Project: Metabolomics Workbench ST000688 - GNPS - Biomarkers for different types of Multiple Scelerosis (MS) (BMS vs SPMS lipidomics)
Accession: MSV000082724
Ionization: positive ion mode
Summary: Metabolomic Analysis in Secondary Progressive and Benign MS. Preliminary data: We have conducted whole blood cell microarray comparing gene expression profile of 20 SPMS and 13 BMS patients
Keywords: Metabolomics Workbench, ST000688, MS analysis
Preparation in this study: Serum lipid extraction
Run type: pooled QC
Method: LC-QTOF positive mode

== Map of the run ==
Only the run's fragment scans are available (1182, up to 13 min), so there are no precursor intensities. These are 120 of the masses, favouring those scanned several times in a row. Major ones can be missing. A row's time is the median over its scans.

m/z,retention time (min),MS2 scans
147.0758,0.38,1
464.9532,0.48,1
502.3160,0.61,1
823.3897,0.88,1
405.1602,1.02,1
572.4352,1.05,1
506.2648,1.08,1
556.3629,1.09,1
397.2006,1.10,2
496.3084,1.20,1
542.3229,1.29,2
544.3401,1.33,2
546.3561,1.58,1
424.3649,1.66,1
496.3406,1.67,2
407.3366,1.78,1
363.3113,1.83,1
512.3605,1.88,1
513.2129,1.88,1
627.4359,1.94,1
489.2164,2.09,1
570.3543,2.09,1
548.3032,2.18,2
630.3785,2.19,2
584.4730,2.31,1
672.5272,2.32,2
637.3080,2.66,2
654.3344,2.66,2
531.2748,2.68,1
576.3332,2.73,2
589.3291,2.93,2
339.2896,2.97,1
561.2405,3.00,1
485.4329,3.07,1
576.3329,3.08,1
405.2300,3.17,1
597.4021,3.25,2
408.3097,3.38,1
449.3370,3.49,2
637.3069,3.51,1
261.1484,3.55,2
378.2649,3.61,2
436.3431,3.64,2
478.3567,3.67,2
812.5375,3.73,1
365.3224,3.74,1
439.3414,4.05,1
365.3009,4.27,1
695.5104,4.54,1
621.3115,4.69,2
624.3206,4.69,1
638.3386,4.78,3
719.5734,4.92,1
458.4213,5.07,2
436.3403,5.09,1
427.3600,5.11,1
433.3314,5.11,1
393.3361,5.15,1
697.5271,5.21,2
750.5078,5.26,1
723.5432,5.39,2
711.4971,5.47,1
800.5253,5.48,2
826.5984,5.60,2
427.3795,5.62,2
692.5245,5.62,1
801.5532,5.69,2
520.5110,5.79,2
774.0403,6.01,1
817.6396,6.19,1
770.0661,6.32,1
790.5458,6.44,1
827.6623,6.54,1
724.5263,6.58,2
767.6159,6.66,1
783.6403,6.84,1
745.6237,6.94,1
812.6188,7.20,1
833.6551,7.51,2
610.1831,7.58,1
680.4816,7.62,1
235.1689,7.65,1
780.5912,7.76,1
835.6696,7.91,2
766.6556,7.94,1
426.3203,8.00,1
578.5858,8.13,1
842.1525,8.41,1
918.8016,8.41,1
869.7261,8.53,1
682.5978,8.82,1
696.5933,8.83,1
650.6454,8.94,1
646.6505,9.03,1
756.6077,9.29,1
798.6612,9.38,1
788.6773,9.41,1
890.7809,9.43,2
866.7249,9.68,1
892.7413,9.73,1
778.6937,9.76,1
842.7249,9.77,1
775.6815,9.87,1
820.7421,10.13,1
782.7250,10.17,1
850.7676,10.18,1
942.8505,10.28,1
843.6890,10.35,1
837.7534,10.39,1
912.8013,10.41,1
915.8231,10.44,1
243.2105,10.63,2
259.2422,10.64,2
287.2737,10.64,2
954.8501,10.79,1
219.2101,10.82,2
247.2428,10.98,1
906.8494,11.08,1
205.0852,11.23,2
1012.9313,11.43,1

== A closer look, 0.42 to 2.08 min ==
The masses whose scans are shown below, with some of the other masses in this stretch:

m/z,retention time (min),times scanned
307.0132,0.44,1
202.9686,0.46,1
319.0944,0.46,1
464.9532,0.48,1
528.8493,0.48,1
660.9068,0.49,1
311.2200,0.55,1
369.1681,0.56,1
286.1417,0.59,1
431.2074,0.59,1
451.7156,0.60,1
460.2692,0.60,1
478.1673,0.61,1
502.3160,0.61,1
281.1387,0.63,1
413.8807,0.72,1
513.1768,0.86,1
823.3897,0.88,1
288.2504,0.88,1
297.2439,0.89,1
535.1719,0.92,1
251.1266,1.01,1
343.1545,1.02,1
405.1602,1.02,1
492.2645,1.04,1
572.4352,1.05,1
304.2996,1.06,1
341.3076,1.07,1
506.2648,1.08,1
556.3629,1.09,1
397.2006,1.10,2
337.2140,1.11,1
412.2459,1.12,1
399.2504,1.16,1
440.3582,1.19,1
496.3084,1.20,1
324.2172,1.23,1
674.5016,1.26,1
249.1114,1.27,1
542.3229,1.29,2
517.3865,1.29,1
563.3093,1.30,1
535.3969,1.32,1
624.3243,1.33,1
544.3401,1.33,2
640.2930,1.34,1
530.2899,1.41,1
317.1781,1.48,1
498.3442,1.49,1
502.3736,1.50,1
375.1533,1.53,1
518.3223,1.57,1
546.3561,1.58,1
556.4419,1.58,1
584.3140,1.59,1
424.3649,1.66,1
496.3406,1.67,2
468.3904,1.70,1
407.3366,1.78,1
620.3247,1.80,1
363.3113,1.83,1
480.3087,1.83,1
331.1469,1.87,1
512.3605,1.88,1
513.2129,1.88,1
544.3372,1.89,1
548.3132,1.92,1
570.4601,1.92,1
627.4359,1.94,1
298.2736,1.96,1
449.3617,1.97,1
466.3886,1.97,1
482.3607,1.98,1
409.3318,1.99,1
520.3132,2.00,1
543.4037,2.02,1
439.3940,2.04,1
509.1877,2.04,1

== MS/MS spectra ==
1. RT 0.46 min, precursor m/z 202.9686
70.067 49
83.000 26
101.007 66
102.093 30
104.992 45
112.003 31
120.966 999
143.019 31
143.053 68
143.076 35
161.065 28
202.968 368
Likely salt cluster ion: C4H6O4Na2K+. (p = 0.97)

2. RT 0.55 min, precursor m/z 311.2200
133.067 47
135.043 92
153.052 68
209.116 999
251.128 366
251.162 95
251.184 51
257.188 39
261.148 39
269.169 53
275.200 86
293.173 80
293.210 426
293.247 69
Tentative composition C16H32NaO4+. (p = 0.56).
Peak formulas, by exact mass:
153.052 C6H10NaO3+
209.116 C10H18NaO3+
251.162 C13H24NaO3+
293.210 C16H30NaO3+

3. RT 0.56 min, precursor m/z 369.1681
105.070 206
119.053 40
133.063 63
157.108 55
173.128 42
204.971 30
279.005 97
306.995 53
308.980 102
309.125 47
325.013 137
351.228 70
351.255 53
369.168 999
Low-mass fragments fit 105.070 C8H9+.

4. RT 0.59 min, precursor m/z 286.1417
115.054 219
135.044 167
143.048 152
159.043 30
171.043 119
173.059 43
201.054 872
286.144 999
The ion is C17H20NO3+. (p = 1.00).
Peak formulas, by exact mass:
115.054 C9H7+
135.044 C8H7O2+
143.048 C10H7O+
171.043 C11H7O2+
173.059 C11H9O2+
201.054 C12H9O3+
286.144 C17H20NO3+ precursor

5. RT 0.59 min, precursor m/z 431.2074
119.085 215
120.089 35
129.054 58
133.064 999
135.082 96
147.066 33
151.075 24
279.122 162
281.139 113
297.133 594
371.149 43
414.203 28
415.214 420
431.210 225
C24H31O7+; most likely C24H30O7 as [M+H]+. No structure assigned. (p = 0.97).
Peak formulas, by exact mass:
119.085 C9H11+
129.054 C6H9O3+
133.064 C9H9O+
279.122 C15H19O5+
281.139 C15H21O5+
297.133 C15H21O6+
371.149 C21H23O6+
431.210 C24H31O7+ precursor

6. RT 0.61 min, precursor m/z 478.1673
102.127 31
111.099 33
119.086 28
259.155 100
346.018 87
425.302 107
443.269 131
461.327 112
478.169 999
Low-mass fragments fit 119.086 C9H11+, 102.127 C6H16N+.

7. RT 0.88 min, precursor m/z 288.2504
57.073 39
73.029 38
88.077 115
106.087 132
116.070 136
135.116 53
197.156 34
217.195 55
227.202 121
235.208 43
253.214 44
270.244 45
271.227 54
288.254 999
Low-mass fragments fit 88.077 C4H10NO+, 73.029 C3H5O2+.

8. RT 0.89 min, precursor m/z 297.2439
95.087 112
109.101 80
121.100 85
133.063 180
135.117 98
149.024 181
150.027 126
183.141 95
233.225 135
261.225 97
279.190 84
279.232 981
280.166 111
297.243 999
The ion is C18H33O3+. (p = 1.00).
Peak formulas, by exact mass:
109.101 C8H13+
121.100 C9H13+
135.117 C10H15+
233.225 C17H29+
279.232 C18H31O2+
297.243 C18H33O3+ precursor

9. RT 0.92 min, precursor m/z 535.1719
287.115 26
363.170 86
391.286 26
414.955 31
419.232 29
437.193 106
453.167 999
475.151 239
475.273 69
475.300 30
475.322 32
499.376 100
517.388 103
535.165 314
Losses from the precursor: C2H4O2 to 475.151, H3PO4 to 437.193.

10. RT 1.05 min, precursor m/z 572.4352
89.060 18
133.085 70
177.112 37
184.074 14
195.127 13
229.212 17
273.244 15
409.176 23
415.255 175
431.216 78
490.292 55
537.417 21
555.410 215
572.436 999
C28H62NO10+; most likely C28H58O10 as [M+NH4]+. No structure assigned. (p = 0.93). Likely class: Organooxygen compounds.
Peak formulas, by exact mass:
89.060 C4H9O2+
133.085 C6H13O3+
177.112 C8H17O4+
273.244 C16H33O3+
415.255 C18H39O10+
555.410 C28H59O10+
572.436 C28H62NO10+ precursor
Chance of each structure for C28H58O10 [M+NH4]+:
CCCCCCCCCCOCCOCCOCCOCCOCCOCCOCCOCCOCCO: 0.52
CC(C)CCCCCCCOCCOCCOCCOCCOCCOCCOCCOCCOCCO: 0.06
other: 0.42

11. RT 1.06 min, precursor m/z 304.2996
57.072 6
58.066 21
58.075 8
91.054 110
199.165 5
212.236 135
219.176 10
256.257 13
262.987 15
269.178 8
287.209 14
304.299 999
Benzododecinium, CCCCCCCCCCCC[N+](C)(C)Cc1ccccc1 or a close isomer (C21H38N, [M]+). (p = 0.93).
Peak formulas, by exact mass:
58.066 C3H8N+
91.054 C7H7+
212.236 C14H30N+
304.299 C21H38N+ precursor

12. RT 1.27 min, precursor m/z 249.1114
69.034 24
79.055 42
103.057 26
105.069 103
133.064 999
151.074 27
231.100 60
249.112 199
The ion is C14H17O4+. (p = 1.00).
Peak formulas, by exact mass:
79.055 C6H7+
105.069 C8H9+
133.064 C9H9O+
231.100 C14H15O3+
249.112 C14H17O4+ precursor

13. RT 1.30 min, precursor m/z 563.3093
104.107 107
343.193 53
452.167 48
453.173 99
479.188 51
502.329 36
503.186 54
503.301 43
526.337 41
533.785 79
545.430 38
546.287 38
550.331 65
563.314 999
Low-mass fragments fit 104.107 C5H14NO+.

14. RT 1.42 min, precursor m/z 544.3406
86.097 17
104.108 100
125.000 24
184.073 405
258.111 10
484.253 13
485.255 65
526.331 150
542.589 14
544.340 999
Lipid: LPC 20:4 (C28H50NO7P, [M+H]+).
Peak formulas, by exact mass:
86.097 C5H12N+
104.108 C5H14NO+
125.000 C2H6O4P+
184.073 C5H15NO4P+
526.331 C28H49NO6P+
544.340 C28H51NO7P+ precursor

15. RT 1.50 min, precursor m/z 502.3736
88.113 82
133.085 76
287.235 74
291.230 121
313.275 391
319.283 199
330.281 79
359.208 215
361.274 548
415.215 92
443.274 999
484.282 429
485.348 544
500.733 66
Tentative composition C27H52NO7+.

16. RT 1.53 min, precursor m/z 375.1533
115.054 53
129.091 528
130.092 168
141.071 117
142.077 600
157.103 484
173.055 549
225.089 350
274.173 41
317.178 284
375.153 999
Low-mass fragments fit 141.071 C11H9+, 115.054 C9H7+.

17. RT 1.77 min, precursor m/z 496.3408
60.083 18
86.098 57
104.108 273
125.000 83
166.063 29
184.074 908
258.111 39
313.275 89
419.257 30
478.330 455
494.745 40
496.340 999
lysophosphatidylcholine; LPC 16:0; C24H50NO7P; [M+H]+.
Peak formulas, by exact mass:
104.108 C5H14NO+
125.000 C2H6O4P+
184.074 C5H15NO4P+
313.275 C19H37O3+
478.330 C24H49NO6P+
496.340 C24H51NO7P+ precursor

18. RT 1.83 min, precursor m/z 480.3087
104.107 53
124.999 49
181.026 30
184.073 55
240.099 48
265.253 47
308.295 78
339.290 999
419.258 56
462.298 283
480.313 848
The ion is best explained as C23H47NO7P+.
Peak formulas, by exact mass:
104.107 C5H14NO+
124.999 C2H6O4P+
184.073 C5H15NO4P+
240.099 C8H19NO5P+
265.253 C18H33O+
308.295 C20H38NO+
339.290 C21H39O3+
419.258 C21H40O6P+
462.298 C23H45NO6P+
480.313 C23H47NO7P+ precursor

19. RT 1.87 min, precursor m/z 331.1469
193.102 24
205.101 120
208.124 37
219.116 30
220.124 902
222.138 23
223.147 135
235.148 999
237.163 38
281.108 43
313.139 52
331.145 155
Tentative formulas, best first: C19H24O3P+, score 0.43; C18H23N2O2S+, score 0.08.

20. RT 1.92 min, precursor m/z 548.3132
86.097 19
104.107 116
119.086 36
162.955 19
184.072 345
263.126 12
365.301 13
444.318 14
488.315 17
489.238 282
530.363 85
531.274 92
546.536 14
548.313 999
Losses from the precursor: C3H9N to 489.238. Low-mass fragments fit 119.086 C9H11+, 104.107 C5H14NO+, 86.097 C5H12N+.

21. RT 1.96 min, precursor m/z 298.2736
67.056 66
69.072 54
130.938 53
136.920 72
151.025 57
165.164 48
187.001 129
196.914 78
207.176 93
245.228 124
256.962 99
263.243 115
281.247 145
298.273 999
The ion is C18H36NO2+.

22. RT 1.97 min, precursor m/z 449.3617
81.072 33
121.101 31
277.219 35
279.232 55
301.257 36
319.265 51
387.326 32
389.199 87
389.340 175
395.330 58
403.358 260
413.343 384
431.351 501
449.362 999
Tentative composition C28H49O4+. This scan alone may not settle the call. (p = 0.87).
Peak formulas, by exact mass:
121.101 C9H13+
279.232 C18H31O2+
319.265 C21H35O2+
387.326 C26H43O2+
389.340 C26H45O2+
395.330 C28H43O+
403.358 C27H47O2+
413.343 C28H45O2+
431.351 C28H47O3+
449.362 C28H49O4+ precursor

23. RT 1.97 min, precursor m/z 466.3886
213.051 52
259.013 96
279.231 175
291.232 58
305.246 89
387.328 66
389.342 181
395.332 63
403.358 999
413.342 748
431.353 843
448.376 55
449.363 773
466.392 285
The ion is C28H52NO4+. (p = 1.00).
Peak formulas, by exact mass:
279.231 C18H31O2+
291.232 C19H31O2+
305.246 C20H33O2+
389.342 C26H45O2+
395.332 C28H43O+
403.358 C27H47O2+
413.342 C28H45O2+
431.353 C28H47O3+
448.376 C28H50NO3+
449.363 C28H49O4+
466.392 C28H52NO4+ precursor

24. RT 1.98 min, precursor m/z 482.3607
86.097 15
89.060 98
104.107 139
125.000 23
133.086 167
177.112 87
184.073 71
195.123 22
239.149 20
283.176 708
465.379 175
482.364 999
Tentative composition C24H53NO6P+.

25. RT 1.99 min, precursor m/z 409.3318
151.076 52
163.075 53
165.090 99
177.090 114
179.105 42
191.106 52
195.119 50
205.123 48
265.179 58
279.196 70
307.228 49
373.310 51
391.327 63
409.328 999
Tentative composition C25H45O4+. (p = 0.57).
Peak formulas, by exact mass:
151.076 C9H11O2+
163.075 C10H11O2+
165.090 C10H13O2+
177.090 C11H13O2+
179.105 C11H15O2+
191.106 C12H15O2+
205.123 C13H17O2+
265.179 C16H25O3+
279.196 C17H27O3+
307.228 C19H31O3+
373.310 C25H41O2+
409.328 C25H45O4+ precursor

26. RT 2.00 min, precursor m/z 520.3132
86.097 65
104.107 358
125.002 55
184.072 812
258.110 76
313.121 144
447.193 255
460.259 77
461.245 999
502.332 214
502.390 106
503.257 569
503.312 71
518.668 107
Low-mass fragments fit 104.107 C5H14NO+, 86.097 C5H12N+.

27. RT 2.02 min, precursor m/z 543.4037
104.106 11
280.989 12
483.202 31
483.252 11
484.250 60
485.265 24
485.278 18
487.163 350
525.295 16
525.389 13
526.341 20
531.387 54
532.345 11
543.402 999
Tentative composition C32H56NaO5+. This ion alone may not settle the call.

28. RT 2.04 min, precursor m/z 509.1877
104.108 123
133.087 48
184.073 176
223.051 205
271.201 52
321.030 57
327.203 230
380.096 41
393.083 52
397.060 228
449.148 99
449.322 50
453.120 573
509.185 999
Low-mass fragments fit 104.108 C5H14NO+.

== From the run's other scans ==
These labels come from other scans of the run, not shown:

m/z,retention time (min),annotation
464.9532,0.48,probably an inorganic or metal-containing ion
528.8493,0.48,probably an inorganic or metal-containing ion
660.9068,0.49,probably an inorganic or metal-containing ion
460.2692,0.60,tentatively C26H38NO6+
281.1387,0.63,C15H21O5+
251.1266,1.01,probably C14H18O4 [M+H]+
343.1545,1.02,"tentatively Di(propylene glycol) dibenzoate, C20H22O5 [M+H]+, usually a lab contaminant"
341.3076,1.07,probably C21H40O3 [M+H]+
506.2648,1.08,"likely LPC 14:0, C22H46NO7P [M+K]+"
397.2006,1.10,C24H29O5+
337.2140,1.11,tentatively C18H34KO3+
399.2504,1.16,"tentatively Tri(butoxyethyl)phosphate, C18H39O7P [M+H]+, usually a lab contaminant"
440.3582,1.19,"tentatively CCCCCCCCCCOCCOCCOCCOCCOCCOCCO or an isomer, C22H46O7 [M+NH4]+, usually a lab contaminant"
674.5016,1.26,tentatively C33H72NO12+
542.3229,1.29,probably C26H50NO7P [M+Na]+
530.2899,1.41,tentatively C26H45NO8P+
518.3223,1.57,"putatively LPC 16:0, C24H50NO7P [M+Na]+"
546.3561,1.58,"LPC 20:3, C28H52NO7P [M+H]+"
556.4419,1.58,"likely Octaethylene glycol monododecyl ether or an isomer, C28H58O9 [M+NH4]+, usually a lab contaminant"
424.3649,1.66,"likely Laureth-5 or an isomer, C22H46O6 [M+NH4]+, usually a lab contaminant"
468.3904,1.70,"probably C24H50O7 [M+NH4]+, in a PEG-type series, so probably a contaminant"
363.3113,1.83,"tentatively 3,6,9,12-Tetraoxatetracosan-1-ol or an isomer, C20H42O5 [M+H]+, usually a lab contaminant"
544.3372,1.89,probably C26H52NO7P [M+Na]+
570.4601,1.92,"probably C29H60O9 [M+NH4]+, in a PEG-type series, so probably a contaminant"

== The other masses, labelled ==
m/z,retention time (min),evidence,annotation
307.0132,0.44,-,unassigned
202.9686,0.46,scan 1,probably a salt cluster ion
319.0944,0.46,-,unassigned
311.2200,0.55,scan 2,tentatively C16H32NaO4+
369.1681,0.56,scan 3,unassigned
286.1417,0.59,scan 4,C17H20NO3+
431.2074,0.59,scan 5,probably C24H30O7 [M+H]+
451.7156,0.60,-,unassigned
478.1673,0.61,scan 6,unassigned
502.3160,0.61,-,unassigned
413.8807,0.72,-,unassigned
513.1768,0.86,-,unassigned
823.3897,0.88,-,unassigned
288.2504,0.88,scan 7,unassigned
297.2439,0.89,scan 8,C18H33O3+
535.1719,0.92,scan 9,unassigned
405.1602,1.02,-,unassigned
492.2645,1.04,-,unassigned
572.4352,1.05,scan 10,probably C28H58O10 [M+NH4]+
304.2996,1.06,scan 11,"Benzododecinium or an isomer, C21H38N [M]+, usually a lab contaminant"
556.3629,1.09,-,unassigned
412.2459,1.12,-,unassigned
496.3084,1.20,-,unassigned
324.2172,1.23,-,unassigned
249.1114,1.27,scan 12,C14H17O4+
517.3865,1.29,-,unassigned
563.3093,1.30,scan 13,unassigned
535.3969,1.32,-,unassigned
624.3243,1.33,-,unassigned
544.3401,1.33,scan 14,"LPC 20:4, C28H50NO7P [M+H]+"
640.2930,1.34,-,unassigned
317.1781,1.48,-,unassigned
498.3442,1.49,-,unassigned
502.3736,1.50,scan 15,tentatively C27H52NO7+
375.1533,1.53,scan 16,unassigned
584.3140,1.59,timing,probably [M+K]+ of the molecule that gives 546.3561 (LPC 20:3)
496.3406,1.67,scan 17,"LPC 16:0, C24H50NO7P [M+H]+"
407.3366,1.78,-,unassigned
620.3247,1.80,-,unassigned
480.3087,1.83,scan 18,C23H47NO7P+
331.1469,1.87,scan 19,unassigned
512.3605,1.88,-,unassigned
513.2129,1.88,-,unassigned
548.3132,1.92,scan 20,unassigned
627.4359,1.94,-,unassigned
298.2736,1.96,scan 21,probably C18H36NO2+
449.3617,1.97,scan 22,tentatively C28H49O4+
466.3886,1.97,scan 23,C28H52NO4+
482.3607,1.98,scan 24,tentatively C24H53NO6P+
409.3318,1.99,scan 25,tentatively C25H45O4+
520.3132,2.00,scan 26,unassigned
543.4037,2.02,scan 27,tentatively C32H56NaO5+
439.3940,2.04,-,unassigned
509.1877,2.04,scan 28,unassigned

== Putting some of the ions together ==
- At 1.58 min, 2 masses probably come from one molecule, LPC 20:3 (C28H52NO7P): 546.3561 [M+H]+ and 584.3140 [M+K]+.